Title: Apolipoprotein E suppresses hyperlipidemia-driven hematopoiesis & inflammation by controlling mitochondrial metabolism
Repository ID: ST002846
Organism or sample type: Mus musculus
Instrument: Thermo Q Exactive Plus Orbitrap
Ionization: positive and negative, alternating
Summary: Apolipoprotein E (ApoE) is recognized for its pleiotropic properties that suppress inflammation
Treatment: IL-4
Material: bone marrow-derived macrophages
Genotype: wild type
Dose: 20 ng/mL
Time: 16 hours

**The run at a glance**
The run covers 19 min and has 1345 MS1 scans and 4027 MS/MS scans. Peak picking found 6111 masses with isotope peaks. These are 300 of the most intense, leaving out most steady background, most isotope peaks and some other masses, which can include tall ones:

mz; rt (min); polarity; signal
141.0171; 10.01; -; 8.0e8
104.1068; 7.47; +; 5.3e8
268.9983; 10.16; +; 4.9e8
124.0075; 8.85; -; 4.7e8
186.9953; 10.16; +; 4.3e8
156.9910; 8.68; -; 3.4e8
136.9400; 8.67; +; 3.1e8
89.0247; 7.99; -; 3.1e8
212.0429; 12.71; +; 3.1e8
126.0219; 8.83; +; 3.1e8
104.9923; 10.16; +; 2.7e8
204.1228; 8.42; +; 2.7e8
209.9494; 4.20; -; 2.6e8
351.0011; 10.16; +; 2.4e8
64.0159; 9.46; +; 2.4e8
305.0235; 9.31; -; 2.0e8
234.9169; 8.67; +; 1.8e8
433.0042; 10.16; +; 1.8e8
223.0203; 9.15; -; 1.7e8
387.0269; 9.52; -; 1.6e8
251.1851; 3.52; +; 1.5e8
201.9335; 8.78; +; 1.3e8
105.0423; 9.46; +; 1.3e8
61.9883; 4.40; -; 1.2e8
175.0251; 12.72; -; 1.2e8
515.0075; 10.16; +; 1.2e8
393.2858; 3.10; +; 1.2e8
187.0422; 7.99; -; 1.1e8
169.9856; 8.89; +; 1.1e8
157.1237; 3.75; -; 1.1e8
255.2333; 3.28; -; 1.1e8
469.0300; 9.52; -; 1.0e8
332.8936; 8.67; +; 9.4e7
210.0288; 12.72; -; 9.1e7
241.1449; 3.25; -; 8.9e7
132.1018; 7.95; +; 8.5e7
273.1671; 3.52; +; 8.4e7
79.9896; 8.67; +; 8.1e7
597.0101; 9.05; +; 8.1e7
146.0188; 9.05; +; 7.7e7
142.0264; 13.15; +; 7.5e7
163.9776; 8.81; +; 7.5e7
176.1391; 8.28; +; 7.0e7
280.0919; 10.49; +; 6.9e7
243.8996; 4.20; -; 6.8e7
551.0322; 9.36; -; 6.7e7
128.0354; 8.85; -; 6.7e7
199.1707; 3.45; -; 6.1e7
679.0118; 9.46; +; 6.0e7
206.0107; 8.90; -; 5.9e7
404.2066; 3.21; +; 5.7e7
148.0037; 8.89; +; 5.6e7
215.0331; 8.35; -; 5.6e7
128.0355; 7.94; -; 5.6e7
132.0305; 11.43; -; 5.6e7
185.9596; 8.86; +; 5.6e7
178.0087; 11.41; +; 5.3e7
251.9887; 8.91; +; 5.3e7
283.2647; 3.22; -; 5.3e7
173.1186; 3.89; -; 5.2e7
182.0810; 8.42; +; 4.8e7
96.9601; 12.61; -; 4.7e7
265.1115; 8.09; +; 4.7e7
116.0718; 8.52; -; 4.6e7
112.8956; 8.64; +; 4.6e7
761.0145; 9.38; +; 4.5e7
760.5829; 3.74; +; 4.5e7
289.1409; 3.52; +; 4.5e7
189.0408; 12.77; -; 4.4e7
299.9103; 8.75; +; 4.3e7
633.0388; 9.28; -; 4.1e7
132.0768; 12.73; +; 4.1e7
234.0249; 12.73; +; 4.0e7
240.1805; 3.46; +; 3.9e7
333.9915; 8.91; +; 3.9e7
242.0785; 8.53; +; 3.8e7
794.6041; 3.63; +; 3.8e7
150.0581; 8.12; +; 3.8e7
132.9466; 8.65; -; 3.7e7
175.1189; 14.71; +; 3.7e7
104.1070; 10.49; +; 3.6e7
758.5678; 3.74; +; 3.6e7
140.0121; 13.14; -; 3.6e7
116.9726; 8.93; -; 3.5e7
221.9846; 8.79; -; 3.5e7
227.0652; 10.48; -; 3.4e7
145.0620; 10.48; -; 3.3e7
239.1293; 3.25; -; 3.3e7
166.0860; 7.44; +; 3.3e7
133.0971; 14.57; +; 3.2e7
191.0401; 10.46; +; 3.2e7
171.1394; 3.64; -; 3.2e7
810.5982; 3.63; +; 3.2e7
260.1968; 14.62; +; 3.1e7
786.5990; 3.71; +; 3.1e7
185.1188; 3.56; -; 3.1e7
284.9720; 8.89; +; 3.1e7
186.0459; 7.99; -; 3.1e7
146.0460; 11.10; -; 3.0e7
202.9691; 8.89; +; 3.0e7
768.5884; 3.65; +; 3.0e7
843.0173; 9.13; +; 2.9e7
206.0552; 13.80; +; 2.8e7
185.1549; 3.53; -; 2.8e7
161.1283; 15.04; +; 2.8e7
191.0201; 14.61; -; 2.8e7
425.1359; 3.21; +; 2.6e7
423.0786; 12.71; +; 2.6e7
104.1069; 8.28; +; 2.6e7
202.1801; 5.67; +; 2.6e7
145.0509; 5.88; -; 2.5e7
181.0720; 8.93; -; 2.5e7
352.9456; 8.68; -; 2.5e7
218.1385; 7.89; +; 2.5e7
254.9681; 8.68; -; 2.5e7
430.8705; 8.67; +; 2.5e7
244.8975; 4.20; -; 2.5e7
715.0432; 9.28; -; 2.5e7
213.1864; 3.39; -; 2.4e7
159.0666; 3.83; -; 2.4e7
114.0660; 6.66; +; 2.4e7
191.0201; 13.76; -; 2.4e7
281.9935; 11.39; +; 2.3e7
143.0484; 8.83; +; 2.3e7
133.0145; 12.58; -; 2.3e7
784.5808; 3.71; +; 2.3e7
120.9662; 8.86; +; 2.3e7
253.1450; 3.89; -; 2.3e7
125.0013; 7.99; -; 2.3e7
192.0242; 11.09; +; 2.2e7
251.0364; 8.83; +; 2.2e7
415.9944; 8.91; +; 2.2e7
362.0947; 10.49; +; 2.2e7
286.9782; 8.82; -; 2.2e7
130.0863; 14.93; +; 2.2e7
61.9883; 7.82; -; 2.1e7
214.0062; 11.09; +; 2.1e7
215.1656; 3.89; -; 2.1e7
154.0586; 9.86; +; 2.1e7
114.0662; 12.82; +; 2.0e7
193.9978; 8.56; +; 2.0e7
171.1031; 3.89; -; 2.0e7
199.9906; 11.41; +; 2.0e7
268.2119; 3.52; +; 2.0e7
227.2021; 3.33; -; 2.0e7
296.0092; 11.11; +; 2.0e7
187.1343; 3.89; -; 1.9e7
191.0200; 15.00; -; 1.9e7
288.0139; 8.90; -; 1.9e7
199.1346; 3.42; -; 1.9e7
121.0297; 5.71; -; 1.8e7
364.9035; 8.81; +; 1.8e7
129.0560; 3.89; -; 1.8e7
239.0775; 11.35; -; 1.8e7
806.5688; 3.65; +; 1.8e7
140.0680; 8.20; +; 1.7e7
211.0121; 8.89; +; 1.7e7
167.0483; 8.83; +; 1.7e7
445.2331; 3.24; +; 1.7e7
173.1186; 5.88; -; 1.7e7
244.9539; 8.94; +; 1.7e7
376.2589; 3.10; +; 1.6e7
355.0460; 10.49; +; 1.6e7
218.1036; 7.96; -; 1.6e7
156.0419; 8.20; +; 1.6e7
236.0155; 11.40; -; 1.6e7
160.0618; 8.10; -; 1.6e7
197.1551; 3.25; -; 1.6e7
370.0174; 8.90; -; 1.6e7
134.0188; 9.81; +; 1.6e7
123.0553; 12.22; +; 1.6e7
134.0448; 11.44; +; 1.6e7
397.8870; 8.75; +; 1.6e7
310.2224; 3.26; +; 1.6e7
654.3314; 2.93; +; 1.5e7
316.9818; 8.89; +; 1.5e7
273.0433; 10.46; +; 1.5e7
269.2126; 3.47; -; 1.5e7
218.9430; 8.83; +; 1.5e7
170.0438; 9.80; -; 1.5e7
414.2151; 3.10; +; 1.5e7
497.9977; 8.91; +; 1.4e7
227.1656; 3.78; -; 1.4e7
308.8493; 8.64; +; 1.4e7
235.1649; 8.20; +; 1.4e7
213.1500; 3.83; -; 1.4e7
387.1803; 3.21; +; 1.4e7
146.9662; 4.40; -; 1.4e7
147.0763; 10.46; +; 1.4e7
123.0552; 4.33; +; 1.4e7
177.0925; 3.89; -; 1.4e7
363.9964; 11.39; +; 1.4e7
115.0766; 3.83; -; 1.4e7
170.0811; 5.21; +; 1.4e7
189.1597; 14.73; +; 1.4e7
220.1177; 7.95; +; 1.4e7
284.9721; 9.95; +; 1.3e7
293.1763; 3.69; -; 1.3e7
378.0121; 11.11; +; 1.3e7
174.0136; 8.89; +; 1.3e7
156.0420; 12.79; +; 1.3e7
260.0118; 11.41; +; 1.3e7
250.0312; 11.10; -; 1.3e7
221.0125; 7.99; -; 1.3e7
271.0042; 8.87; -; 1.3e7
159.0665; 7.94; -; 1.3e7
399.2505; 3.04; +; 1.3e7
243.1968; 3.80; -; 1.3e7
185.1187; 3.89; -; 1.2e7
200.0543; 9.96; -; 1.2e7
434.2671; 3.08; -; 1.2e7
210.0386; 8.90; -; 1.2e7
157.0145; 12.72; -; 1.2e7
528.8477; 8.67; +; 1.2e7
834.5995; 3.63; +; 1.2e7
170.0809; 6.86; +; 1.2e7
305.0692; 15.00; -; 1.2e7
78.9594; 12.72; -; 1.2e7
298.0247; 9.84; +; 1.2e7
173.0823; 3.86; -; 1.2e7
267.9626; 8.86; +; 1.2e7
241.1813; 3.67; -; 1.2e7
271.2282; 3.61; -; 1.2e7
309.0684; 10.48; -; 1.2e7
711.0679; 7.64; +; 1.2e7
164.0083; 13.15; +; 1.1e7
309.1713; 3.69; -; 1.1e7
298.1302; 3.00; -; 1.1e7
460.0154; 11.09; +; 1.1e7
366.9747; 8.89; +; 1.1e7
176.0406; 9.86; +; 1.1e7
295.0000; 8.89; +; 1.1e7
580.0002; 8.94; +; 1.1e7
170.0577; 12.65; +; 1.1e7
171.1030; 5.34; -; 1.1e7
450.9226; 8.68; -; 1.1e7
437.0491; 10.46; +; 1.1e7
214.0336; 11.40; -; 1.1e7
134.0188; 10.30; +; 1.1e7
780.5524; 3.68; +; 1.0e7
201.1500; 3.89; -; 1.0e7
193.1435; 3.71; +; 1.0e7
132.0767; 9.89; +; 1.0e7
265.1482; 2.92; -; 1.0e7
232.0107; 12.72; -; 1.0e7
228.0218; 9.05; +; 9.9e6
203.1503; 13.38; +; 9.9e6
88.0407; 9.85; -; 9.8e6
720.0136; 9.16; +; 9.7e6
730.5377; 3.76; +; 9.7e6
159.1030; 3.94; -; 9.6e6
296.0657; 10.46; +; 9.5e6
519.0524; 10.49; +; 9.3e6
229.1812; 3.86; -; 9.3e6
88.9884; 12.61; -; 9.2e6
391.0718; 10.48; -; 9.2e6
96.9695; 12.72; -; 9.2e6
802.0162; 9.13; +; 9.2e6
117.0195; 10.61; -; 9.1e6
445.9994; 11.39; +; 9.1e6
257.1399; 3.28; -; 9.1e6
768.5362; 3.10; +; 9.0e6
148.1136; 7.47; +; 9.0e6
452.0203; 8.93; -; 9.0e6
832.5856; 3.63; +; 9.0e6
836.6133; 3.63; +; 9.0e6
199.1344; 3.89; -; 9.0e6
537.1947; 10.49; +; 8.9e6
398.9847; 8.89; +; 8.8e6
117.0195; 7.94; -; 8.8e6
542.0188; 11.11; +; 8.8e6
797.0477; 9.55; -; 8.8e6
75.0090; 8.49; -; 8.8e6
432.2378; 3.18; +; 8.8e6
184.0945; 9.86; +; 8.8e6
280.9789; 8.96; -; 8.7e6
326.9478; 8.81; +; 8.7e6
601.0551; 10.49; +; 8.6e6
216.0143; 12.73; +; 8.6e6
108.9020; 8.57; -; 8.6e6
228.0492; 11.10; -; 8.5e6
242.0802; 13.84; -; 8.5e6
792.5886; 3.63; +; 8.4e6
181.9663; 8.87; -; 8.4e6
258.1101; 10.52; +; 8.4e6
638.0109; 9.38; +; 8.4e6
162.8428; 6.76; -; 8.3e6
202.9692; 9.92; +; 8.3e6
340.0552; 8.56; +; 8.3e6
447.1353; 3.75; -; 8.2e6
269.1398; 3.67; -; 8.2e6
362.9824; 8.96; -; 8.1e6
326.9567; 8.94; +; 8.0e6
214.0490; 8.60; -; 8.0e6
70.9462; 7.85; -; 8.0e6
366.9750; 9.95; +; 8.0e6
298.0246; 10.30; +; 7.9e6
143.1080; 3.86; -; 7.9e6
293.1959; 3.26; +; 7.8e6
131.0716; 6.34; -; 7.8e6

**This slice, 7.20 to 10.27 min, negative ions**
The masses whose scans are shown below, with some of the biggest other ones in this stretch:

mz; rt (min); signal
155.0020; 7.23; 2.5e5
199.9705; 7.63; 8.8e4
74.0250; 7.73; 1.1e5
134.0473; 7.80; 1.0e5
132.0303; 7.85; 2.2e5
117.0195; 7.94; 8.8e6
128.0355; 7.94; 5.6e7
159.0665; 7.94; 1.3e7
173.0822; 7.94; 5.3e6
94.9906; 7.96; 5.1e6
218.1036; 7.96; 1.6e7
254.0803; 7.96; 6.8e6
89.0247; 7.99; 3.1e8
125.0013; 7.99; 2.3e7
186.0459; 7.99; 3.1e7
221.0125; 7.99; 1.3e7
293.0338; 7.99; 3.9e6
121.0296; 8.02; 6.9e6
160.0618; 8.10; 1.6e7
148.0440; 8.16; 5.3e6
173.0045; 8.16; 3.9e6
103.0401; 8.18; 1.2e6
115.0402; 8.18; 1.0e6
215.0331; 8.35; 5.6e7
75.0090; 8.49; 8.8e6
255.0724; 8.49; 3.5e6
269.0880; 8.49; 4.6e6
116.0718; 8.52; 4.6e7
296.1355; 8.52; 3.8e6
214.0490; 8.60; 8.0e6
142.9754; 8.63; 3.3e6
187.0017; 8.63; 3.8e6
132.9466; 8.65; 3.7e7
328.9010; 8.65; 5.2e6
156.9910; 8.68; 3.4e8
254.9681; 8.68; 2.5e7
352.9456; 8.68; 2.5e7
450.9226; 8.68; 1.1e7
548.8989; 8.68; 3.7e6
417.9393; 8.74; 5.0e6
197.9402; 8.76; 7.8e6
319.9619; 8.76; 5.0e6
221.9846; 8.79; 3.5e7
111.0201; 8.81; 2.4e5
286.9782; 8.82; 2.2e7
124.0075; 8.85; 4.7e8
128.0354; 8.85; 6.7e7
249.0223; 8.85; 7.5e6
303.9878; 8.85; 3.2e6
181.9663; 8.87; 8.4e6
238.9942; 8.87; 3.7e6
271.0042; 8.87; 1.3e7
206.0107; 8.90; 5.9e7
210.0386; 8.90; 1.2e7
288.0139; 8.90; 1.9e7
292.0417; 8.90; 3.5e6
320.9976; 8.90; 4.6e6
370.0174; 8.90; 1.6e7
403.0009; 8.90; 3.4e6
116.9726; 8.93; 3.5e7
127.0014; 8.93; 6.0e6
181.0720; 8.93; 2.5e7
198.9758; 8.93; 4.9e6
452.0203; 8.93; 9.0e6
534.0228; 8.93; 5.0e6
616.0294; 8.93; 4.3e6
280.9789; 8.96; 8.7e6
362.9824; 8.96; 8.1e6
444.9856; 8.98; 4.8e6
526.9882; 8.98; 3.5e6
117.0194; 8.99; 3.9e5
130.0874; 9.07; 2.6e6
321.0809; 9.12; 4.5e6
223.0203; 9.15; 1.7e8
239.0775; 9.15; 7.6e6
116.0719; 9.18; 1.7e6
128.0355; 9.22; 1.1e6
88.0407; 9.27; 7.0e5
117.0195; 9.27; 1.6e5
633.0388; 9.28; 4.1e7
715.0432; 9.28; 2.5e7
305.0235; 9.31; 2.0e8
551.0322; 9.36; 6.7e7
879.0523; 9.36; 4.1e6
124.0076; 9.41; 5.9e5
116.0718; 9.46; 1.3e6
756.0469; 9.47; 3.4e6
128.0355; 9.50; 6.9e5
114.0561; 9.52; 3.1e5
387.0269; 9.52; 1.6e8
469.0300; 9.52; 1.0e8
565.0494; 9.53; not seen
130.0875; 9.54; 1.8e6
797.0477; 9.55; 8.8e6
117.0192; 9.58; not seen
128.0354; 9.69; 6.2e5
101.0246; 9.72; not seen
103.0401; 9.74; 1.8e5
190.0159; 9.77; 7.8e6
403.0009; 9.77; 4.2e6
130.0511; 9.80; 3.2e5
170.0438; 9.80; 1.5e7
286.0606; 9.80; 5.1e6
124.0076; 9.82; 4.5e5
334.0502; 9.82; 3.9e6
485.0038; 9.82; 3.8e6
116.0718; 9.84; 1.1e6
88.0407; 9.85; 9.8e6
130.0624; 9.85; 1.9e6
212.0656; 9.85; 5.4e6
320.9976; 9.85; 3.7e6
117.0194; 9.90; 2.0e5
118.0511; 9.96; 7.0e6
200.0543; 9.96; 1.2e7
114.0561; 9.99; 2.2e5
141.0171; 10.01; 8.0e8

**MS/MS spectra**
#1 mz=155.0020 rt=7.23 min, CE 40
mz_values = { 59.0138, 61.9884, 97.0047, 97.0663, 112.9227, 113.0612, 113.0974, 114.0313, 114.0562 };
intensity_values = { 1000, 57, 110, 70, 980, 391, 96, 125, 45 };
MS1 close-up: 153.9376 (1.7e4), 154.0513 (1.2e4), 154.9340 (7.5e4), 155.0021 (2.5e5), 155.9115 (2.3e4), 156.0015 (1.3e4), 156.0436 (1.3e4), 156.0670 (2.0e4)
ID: By mass alone: 59.0138 C2H3O2-. Formula: undetermined. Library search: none.

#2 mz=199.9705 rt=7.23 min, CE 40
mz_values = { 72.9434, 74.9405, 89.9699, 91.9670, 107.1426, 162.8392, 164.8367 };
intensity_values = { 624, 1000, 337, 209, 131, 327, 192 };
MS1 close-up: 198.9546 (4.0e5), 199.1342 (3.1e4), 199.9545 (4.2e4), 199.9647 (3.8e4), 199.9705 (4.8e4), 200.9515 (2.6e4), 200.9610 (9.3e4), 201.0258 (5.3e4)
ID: Reads as inorganic or metal-containing ion. The spectrum may be mixed.

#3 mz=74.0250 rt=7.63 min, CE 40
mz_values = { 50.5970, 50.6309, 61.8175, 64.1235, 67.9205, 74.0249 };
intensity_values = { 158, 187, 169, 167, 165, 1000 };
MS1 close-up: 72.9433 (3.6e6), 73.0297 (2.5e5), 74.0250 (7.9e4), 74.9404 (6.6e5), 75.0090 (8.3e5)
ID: The ion is C2H4NO2-. May be an in-source fragment.

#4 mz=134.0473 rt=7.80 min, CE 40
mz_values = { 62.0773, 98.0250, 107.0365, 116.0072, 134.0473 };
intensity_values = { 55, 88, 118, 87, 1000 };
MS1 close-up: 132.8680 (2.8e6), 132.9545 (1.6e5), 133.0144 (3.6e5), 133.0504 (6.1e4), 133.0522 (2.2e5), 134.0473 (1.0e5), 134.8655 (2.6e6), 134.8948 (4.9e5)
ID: The ion is C5H4N5-.

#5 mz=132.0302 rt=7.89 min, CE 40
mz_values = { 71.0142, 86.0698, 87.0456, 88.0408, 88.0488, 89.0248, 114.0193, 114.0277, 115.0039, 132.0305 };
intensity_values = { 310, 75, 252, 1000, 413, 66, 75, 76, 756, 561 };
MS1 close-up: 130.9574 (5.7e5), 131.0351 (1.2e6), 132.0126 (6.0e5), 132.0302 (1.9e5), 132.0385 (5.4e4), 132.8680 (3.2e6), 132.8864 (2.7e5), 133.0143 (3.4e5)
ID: Neutral losses: NH3 to 115.0039, CO2 to 88.0408. By mass alone: 115.0039 C4H3O4-, 114.0193 C4H4NO3-, 89.0248 C3H5O3-, 88.0408 C3H6NO2-, 71.0142 C3H3O2-. Formula: undetermined. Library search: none. The spectrum may be mixed.

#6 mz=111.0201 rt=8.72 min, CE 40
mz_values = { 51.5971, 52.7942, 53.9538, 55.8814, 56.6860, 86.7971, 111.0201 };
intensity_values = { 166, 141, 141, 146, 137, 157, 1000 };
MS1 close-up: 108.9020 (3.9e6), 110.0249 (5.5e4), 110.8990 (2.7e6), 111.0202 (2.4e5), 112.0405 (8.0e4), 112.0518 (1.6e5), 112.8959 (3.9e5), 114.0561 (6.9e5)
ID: The ion is C4H3N2O2-. A better scan would help confirm this. The spectrum may be mixed.

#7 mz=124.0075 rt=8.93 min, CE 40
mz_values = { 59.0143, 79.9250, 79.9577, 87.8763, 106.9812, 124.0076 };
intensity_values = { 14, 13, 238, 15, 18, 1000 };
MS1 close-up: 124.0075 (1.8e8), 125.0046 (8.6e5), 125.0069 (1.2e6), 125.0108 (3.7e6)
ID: C2H6NO3S-; most likely C2H7NO3S as [M-H]-. No structure assigned.
Annotated peaks: 124.0076 C2H6NO3S- precursor; 106.9812 C2H3O3S- loss of NH3; 59.0143 C2H3O2- loss of H3NOS
Structure candidates for C2H7NO3S [M-H]-, most likely first: Taurine, NCCS(=O)(=O)O, p=30%; none of these, p=70%

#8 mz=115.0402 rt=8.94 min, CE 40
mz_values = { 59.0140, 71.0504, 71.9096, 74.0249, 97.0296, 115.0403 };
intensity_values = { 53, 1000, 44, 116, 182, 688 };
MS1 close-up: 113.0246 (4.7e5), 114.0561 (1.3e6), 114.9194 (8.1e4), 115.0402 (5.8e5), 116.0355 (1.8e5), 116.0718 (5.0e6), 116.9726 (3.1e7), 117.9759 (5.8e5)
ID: The ion is C5H7O3-.
Annotated peaks: 115.0403 C5H7O3- precursor; 97.0296 C5H5O2- loss of H2O; 71.0504 C4H7O- loss of CO2; 59.0140 C2H3O2- loss of C3H4O

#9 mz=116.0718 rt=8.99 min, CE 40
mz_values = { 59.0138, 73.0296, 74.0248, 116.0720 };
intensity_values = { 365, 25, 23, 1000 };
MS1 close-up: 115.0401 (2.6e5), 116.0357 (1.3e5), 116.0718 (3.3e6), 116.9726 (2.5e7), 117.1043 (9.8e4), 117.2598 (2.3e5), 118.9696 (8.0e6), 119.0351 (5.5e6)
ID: The ion is C5H10NO2-.
Annotated peaks: 116.0720 C5H10NO2- precursor; 74.0248 C2H4NO2- loss of C3H6; 73.0296 C3H5O2- loss of C2H5N; 59.0138 C2H3O2- loss of C3H7N

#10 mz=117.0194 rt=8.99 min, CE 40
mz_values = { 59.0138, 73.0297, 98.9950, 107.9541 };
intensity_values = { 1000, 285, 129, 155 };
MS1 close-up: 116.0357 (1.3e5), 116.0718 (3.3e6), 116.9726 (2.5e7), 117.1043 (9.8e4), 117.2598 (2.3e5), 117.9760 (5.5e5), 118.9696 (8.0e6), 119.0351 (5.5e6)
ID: The ion is C4H5O4-.
Annotated peaks: 73.0297 C3H5O2- loss of CO2; 59.0138 C2H3O2- loss of C2H2O2

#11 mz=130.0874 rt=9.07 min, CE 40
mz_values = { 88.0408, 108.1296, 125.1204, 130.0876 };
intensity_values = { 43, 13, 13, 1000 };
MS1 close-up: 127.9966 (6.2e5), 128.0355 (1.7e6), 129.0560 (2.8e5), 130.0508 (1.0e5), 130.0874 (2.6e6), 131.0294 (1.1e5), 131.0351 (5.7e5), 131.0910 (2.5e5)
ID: The ion is C6H12NO2-.
Annotated peaks: 130.0876 C6H12NO2- precursor; 88.0408 C3H6NO2- loss of C3H6

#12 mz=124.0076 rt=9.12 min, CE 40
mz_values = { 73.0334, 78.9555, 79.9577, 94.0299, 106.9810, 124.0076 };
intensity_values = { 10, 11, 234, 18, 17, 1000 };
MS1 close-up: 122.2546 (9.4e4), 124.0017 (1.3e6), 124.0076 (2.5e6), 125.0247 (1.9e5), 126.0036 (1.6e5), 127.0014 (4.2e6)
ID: C2H7NO3S, seen as [M-H]-; assigned to Taurine, NCCS(=O)(=O)O. Class: Organic sulfonic acids and derivatives.
Annotated peaks: 124.0076 C2H6NO3S- precursor; 106.9810 C2H3O3S- loss of NH3
Structure candidates for C2H7NO3S [M-H]-, most likely first: Taurine, NCCS(=O)(=O)O, p=96%; none of these, p=4%

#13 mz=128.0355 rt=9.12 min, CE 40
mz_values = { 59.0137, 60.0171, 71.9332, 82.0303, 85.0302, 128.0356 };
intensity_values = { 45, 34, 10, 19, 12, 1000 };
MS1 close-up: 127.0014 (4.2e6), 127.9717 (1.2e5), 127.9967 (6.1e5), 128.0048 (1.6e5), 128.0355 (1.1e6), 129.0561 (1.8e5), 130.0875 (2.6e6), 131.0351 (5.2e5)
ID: The ion is C5H6NO3-.
Annotated peaks: 128.0356 C5H6NO3- precursor; 85.0302 C4H5O2- loss of HNCO; 82.0303 C4H4NO- loss of CH2O2; 59.0137 C2H3O2- loss of C3H3NO

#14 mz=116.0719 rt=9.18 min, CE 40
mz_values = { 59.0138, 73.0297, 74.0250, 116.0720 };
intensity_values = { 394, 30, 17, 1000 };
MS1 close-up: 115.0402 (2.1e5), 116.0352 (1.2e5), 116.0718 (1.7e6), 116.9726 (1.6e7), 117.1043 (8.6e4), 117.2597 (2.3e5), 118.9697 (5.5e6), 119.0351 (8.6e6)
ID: The ion is C5H10NO2-. Class: Carboxylic acids and derivatives.
Annotated peaks: 116.0720 C5H10NO2- precursor; 74.0250 C2H4NO2- loss of C3H6; 73.0297 C3H5O2- loss of C2H5N; 59.0138 C2H3O2- loss of C3H7N

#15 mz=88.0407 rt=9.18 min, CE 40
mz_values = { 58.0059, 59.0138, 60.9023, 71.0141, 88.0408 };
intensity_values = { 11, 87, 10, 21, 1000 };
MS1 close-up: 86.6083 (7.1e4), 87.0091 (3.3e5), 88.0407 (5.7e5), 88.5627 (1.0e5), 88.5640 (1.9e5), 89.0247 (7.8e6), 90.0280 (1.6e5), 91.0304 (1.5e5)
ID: C3H6NO2-; most likely C3H7NO2 as [M-H]-. No structure assigned.
Annotated peaks: 88.0408 C3H6NO2- precursor; 71.0141 C3H3O2- loss of NH3; 59.0138 C2H3O2- loss of CH3N
Structure candidates for C3H7NO2 [M-H]-, most likely first: beta-Alanine, NCCC(=O)O, p=34%; none of these, p=66%

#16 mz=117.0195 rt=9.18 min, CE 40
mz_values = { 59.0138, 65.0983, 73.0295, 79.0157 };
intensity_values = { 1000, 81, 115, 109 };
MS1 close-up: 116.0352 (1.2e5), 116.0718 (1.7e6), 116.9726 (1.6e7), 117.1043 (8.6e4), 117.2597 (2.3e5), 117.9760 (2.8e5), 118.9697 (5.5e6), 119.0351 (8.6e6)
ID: The ion is C4H5O4-.
Annotated peaks: 73.0295 C3H5O2- loss of CO2; 59.0138 C2H3O2- loss of C2H2O2

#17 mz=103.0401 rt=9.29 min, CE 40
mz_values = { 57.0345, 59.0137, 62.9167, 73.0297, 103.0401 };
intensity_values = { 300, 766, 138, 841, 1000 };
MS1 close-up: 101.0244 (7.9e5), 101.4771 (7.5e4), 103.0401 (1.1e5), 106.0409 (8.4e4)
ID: The ion is C4H7O3-. Class: Organooxygen compounds.
Annotated peaks: 103.0401 C4H7O3- precursor; 73.0297 C3H5O2- loss of CH2O; 59.0137 C2H3O2- loss of C2H4O; 57.0345 C3H5O- loss of CH2O2

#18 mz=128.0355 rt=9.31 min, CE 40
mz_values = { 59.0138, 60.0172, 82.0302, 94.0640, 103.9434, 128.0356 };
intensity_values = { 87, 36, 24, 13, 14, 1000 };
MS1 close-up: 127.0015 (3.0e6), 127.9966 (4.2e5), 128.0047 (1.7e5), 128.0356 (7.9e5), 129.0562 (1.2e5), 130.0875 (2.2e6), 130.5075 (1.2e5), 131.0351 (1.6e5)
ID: The ion is C5H6NO3-.
Annotated peaks: 128.0356 C5H6NO3- precursor; 82.0302 C4H4NO- loss of CH2O2; 59.0138 C2H3O2- loss of C3H3NO

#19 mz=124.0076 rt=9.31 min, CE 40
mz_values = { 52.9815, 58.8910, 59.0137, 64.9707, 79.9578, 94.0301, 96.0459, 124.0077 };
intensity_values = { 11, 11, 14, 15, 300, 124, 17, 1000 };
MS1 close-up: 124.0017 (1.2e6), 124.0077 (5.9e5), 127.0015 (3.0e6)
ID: Taurine, NCCS(=O)(=O)O or a close isomer (C2H7NO3S, [M-H]-).
Annotated peaks: 124.0077 C2H6NO3S- precursor; 64.9707 HO2S- loss of C2H5NO; 59.0137 C2H3O2- loss of H3NOS
Structure candidates for C2H7NO3S [M-H]-, most likely first: Taurine, NCCS(=O)(=O)O, p=47%; none of these, p=53%

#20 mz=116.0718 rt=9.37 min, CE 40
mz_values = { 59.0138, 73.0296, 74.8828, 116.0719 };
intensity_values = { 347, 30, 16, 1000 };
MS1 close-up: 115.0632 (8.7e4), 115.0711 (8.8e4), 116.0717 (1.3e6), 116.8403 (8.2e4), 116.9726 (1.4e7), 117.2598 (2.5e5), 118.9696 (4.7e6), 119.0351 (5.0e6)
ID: The ion is C5H10NO2-.
Annotated peaks: 116.0719 C5H10NO2- precursor; 73.0296 C3H5O2- loss of C2H5N; 59.0138 C2H3O2- loss of C3H7N

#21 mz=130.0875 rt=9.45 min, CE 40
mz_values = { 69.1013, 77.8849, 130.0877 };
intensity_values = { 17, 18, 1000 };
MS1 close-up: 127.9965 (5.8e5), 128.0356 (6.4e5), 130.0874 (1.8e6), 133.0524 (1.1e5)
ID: The ion is C6H12NO2-. A better scan would help confirm this.

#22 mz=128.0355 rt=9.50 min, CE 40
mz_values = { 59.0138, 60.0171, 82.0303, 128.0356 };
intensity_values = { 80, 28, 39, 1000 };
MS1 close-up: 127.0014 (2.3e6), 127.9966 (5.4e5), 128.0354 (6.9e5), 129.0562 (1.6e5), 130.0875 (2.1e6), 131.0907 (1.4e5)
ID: Best ion formula, uncertain: C5H6NO3-.
Annotated peaks: 128.0356 C5H6NO3- precursor; 82.0303 C4H4NO- loss of CH2O2; 59.0138 C2H3O2- loss of C3H3NO

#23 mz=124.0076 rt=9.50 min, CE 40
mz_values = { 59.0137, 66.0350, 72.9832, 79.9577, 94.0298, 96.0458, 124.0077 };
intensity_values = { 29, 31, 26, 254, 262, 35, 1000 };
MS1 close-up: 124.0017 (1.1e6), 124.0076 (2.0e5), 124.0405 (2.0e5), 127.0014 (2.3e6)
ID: The ion is C2H6NO3S-. The spectrum may be mixed.

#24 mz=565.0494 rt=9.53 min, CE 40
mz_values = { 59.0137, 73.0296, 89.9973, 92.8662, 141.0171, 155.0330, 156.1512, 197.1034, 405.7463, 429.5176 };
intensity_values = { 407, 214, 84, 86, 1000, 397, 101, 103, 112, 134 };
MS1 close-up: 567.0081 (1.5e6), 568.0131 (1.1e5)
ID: By mass alone: 73.0296 C3H5O2-, 59.0137 C2H3O2-. Formula: undetermined. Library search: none.

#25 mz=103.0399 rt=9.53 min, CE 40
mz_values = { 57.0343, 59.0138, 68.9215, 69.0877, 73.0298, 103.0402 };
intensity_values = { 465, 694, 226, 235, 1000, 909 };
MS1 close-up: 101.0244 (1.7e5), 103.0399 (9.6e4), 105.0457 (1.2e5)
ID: The ion is C4H7O3-.
Annotated peaks: 103.0402 C4H7O3- precursor; 73.0298 C3H5O2- loss of CH2O; 59.0138 C2H3O2- loss of C2H4O; 57.0343 C3H5O- loss of CH2O2

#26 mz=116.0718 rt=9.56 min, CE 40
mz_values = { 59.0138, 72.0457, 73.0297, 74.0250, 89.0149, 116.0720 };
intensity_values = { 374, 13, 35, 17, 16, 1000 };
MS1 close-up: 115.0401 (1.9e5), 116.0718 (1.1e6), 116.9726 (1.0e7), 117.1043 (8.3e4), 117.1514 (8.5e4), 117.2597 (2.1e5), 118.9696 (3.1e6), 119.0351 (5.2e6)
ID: The ion is C5H10NO2-.
Annotated peaks: 116.0720 C5H10NO2- precursor; 74.0250 C2H4NO2- loss of C3H6; 73.0297 C3H5O2- loss of C2H5N; 59.0138 C2H3O2- loss of C3H7N

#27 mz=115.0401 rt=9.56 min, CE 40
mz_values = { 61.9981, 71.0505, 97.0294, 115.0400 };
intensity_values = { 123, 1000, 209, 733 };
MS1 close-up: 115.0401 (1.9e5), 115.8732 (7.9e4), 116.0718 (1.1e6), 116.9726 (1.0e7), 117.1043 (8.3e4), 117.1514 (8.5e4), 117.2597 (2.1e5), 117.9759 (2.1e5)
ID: The ion is C5H7O3-.
Annotated peaks: 115.0400 C5H7O3- precursor; 97.0294 C5H5O2- loss of H2O; 71.0505 C4H7O- loss of CO2

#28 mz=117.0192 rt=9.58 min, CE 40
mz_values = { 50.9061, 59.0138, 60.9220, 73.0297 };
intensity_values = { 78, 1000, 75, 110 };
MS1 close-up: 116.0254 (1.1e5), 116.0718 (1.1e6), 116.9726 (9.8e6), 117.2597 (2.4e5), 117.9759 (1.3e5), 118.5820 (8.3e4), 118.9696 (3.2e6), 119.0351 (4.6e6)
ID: C4H5O4-; most likely C4H6O4 as [M-H]-. No structure assigned.
Annotated peaks: 73.0297 C3H5O2- loss of CO2; 59.0138 C2H3O2- loss of C2H2O2
Structure candidates for C4H6O4 [M-H]-, most likely first: 2-acetyloxyacetic acid, CC(=O)OCC(=O)O, p=12%; 2-(2-hydroxyoxiran-2-yl)acetic acid, O=C(O)CC1(O)CO1, p=7%; 3-hydroxyoxetane-3-carboxylic acid, O=C(O)C1(O)COC1, p=5%; none of these, p=76%

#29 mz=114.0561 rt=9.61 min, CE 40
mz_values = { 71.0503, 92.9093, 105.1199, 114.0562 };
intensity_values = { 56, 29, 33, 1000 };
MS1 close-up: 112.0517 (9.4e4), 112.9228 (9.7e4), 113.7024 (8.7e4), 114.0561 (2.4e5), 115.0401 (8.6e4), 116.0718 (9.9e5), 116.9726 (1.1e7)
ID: The ion is C5H8NO2-.

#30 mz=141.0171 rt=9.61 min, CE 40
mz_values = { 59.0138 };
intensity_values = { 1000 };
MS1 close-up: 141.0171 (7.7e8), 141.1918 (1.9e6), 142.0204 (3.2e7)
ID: Best ion formula, uncertain: C4H6NaO4-. This ion alone may not settle the call.
Annotated peaks: 59.0138 C2H3O2- loss of C2H3NaO2

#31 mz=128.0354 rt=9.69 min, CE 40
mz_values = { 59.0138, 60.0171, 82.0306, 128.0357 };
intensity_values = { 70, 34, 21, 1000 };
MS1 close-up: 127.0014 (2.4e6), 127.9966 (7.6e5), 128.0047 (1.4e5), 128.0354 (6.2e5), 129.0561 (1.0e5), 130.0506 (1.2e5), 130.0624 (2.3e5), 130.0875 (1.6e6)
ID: Best ion formula, uncertain: C5H6NO3-. The spectrum may be mixed.
Annotated peaks: 128.0357 C5H6NO3- precursor; 82.0306 C4H4NO- loss of CH2O2; 59.0138 C2H3O2- loss of C3H3NO

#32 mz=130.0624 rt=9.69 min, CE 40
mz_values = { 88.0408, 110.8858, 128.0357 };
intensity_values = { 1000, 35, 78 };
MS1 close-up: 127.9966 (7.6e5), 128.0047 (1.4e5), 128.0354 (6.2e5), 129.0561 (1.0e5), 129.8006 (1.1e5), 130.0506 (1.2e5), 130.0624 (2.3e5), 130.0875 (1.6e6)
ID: C4H8N3O2-; most likely C4H9N3O2 as [M-H]-. No structure assigned.
Annotated peaks: 88.0408 C3H6NO2- loss of CH2N2
Structure candidates for C4H9N3O2 [M-H]-, most likely first: Creatine, CN(CC(=O)O)C(=N)N, p=34%; 3-Guanidinopropionic acid, NC(N)=NCCC(=O)O, p=3%; none of these, p=63%

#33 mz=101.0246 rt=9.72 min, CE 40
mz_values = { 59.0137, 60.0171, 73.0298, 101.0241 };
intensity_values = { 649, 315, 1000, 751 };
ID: The ion is C4H5O3-.
Annotated peaks: 101.0241 C4H5O3- precursor; 73.0298 C3H5O2- loss of CO; 59.0137 C2H3O2- loss of C2H2O

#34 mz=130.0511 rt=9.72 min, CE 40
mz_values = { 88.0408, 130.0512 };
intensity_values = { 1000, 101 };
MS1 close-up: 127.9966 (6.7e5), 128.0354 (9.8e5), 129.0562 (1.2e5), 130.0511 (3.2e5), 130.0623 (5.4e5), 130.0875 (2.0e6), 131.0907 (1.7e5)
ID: The ion is C5H8NO3-. Class: Carboxylic acids and derivatives.
Annotated peaks: 130.0512 C5H8NO3- precursor; 88.0408 C3H6NO2- loss of C2H2O

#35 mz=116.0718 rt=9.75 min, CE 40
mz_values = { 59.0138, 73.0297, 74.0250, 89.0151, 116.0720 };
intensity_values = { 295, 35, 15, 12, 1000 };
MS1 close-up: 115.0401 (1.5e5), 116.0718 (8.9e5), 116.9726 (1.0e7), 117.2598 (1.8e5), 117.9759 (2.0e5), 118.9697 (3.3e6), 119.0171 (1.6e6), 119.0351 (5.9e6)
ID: The ion is C5H10NO2-.
Annotated peaks: 116.0720 C5H10NO2- precursor; 74.0250 C2H4NO2- loss of C3H6; 73.0297 C3H5O2- loss of C2H5N; 59.0138 C2H3O2- loss of C3H7N

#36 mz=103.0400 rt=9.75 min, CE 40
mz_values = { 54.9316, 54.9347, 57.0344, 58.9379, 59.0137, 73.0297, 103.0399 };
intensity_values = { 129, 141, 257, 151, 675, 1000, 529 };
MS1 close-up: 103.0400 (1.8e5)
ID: The ion is C4H7O3-. Class: Organooxygen compounds.
Annotated peaks: 103.0399 C4H7O3- precursor; 73.0297 C3H5O2- loss of CH2O; 59.0137 C2H3O2- loss of C2H4O; 57.0344 C3H5O- loss of CH2O2

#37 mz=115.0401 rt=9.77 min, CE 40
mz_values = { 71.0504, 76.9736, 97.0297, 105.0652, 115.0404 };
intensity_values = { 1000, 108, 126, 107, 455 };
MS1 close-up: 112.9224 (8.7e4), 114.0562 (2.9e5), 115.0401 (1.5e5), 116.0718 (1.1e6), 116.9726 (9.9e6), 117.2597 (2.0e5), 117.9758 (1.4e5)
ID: The ion is C5H7O3-.
Annotated peaks: 115.0404 C5H7O3- precursor; 97.0297 C5H5O2- loss of H2O; 71.0504 C4H7O- loss of CO2

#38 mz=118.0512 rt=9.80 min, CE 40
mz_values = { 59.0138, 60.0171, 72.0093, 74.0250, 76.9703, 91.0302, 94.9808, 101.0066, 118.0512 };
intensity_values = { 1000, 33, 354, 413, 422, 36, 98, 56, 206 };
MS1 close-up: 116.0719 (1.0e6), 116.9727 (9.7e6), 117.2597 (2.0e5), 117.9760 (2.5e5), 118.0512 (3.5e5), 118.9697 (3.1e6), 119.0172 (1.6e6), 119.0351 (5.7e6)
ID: C4H8NO3-; most likely C4H9NO3 as [M-H]-. No structure assigned.
Annotated peaks: 118.0512 C4H8NO3- precursor; 74.0250 C2H4NO2- loss of C2H4O; 72.0093 C2H2NO2- loss of C2H6O; 59.0138 C2H3O2- loss of C2H5NO
Structure candidates for C4H9NO3 [M-H]-, most likely first: .gamma.-Amino-.beta.-hydroxybutyric acid, NCC(O)CC(=O)O, p=38%; threonine, CC(O)C(N)C(=O)O, p=11%; N-ethoxy-N-hydroxyacetamide, CCON(O)C(C)=O, p=5%; N-hydroxy-N-(2-hydroxyethyl)acetamide, CC(=O)N(O)CCO, p=3%; none of these, p=43%

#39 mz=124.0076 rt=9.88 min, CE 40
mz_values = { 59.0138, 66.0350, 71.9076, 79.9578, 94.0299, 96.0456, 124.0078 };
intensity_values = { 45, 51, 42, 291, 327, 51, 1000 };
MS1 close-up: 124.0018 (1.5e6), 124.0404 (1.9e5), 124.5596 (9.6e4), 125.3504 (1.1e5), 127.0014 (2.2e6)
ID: The ion is C2H6NO3S-. The spectrum may be mixed.

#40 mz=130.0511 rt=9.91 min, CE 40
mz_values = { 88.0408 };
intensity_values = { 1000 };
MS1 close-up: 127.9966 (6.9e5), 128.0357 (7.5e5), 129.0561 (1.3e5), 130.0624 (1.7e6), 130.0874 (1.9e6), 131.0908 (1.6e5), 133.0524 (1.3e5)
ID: The ion is C5H8NO3-. A better scan would help confirm this. The spectrum may be mixed.
Annotated peaks: 88.0408 C3H6NO2- loss of C2H2O

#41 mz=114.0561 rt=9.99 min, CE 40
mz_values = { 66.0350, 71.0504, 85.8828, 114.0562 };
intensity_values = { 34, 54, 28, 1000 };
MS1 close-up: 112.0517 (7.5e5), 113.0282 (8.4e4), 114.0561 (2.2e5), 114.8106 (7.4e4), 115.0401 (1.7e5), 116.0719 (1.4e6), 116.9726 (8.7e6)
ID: C5H8NO2-; most likely C5H9NO2 as [M-H]-. No structure assigned.
Annotated peaks: 114.0562 C5H8NO2- precursor; 71.0504 C4H7O- loss of HNCO; 66.0350 C4H4N- loss of CH4O2

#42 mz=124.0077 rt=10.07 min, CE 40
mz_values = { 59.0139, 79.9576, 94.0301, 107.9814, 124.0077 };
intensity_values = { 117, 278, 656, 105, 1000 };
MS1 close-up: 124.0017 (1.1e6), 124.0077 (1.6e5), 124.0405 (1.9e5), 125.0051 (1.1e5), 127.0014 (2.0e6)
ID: The ion is C2H6NO3S-. The spectrum may be mixed.

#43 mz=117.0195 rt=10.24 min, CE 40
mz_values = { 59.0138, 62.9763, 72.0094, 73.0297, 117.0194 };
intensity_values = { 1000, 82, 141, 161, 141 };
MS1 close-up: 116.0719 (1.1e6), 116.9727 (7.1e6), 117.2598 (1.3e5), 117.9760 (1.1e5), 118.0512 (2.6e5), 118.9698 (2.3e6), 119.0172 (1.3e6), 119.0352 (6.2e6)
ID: C4H5O4-; most likely C4H6O4 as [M-H]-. No structure assigned. The spectrum may be mixed.
Annotated peaks: 117.0194 C4H5O4- precursor; 73.0297 C3H5O2- loss of CO2; 59.0138 C2H3O2- loss of C2H2O2
Structure candidates for C4H6O4 [M-H]-, most likely first: 3-hydroxyoxetane-3-carboxylic acid, O=C(O)C1(O)COC1, p=14%; 5,5-dihydroxyoxolan-2-one, O=C1CCC(O)(O)O1, p=9%; 4,5-dihydroxyoxolan-2-one, O=C1CC(O)C(O)O1, p=8%; 2-acetyloxyacetic acid, CC(=O)OCC(=O)O, p=3%; none of these, p=66%

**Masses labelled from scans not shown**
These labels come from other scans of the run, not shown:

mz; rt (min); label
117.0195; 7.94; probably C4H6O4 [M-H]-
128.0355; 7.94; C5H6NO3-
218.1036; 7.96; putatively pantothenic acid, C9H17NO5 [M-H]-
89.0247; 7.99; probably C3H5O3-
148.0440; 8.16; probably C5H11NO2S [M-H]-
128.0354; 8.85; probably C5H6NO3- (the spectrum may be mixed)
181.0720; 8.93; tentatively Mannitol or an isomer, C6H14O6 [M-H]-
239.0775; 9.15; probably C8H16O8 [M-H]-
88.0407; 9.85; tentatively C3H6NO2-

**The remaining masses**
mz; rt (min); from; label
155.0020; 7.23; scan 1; unknown
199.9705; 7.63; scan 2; probably an inorganic or metal-containing ion
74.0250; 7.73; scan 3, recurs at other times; probably C2H4NO2- (perhaps background, or a peak's tail)
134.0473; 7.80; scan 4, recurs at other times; probably C5H4N5- (perhaps background, or a peak's tail)
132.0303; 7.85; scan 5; unknown
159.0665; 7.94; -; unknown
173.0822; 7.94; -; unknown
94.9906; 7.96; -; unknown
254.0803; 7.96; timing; probably [M+Cl]- of the molecule that gives 218.1036 (putatively pantothenic acid)
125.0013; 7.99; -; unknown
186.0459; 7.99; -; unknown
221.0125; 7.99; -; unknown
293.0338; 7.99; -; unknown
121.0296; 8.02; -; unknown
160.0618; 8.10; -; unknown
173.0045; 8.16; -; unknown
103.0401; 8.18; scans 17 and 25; C4H7O3-
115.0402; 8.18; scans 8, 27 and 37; C5H7O3-
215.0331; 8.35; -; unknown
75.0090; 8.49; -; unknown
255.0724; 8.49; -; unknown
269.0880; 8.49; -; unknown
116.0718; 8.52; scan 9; C5H10NO2-
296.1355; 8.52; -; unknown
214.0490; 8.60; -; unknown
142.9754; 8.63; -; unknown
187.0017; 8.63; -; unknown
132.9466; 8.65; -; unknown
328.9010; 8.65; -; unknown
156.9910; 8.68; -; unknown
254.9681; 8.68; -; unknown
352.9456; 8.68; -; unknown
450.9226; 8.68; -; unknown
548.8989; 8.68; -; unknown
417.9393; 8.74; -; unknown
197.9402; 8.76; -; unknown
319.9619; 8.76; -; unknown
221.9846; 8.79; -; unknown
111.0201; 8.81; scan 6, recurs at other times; probably C4H3N2O2- (the spectrum may be mixed) (perhaps background, or a peak's tail)
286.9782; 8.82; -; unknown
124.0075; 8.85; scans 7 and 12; Taurine, C2H7NO3S [M-H]-
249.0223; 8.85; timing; probably [2M-H]- of the molecule that gives 124.0075 (Taurine)
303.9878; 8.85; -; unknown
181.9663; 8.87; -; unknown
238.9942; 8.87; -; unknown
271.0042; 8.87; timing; probably [2M+Na-2H]- of the molecule that gives 124.0075 (Taurine)
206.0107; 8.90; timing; probably [M-H+CH3COONa]- of the molecule that gives 124.0075 (Taurine)
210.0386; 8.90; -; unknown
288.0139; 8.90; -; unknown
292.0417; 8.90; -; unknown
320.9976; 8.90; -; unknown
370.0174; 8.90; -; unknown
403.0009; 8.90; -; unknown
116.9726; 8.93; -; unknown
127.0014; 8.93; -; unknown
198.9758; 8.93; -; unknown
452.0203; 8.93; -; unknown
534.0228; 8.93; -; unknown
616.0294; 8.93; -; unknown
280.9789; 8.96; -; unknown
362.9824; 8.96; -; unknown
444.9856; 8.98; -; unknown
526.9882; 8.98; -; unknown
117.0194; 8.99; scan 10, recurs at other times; C4H5O4- (perhaps background, or a peak's tail)
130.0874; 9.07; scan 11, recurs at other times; C6H12NO2- (perhaps background, or a peak's tail)
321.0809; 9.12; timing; probably [M-H+CH3COONa]- of the molecule that gives 239.0775 (C8H16O8)
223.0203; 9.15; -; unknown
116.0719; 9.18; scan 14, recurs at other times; C5H10NO2- (perhaps background, or a peak's tail)
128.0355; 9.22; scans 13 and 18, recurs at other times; C5H6NO3- (perhaps background, or a peak's tail)
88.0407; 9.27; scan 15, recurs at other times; probably C3H7NO2 [M-H]- (perhaps background, or a peak's tail)
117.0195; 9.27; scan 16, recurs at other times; C4H5O4- (perhaps background, or a peak's tail)
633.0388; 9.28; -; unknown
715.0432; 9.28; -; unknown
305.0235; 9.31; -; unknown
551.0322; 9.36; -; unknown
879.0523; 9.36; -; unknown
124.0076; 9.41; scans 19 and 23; Taurine or an isomer, C2H7NO3S [M-H]-
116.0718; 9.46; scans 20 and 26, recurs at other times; C5H10NO2- (perhaps background, or a peak's tail)
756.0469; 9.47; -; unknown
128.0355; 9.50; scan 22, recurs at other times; tentatively C5H6NO3- (perhaps background, or a peak's tail)
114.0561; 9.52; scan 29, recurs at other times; probably C5H8NO2- (perhaps background, or a peak's tail)
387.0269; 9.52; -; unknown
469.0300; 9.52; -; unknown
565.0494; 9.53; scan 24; unknown
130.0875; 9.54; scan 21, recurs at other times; probably C6H12NO2- (perhaps background, or a peak's tail)
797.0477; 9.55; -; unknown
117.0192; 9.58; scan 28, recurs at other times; probably C4H6O4 [M-H]- (not in the survey scan, so doubtful) (perhaps background, or a peak's tail)
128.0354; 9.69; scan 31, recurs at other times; tentatively C5H6NO3- (the spectrum may be mixed) (perhaps background, or a peak's tail)
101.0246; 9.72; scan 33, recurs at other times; C4H5O3- (not in the survey scan, so doubtful) (perhaps background, or a peak's tail)
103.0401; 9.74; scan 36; C4H7O3-
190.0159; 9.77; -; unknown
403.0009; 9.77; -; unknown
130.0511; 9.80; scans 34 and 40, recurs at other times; C5H8NO3- (perhaps background, or a peak's tail)
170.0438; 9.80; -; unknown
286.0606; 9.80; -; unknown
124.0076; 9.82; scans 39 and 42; probably C2H6NO3S- (the spectrum may be mixed)
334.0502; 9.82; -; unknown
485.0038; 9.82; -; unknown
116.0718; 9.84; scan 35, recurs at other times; C5H10NO2- (perhaps background, or a peak's tail)
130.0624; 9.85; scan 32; probably C4H9N3O2 [M-H]-
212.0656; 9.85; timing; probably [M-H+CH3COONa]- of the molecule that gives 130.0624 (C4H9N3O2)
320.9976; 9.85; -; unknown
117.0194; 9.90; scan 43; probably C4H6O4 [M-H]- (the spectrum may be mixed)
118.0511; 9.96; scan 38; probably C4H9NO3 [M-H]-
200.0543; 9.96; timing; probably [M-H+CH3COONa]- of the molecule that gives 118.0511 (C4H9NO3)
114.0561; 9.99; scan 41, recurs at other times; probably C5H9NO2 [M-H]- (perhaps background, or a peak's tail)
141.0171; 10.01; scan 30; tentatively C4H6NaO4-

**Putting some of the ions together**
- At 7.96 min, 2 masses probably come from one molecule, putatively pantothenic acid (C9H17NO5): 218.1036 [M-H]- and 254.0803 [M+Cl]-.
- At 8.85 min, 4 masses probably come from one molecule, Taurine (C2H7NO3S): 124.0075 [M-H]-, 206.0107 [M-H+CH3COONa]-, 249.0223 [2M-H]- and 271.0042 [2M+Na-2H]-.
- At 9.15 min, 2 masses probably come from one molecule, C8H16O8: 239.0775 [M-H]- and 321.0809 [M-H+CH3COONa]-.
- At 9.85 min, 2 masses probably come from one molecule, C4H9N3O2: 130.0624 [M-H]- and 212.0656 [M-H+CH3COONa]-.
- At 9.96 min, 2 masses probably come from one molecule, C4H9NO3: 118.0511 [M-H]- and 200.0543 [M-H+CH3COONa]-.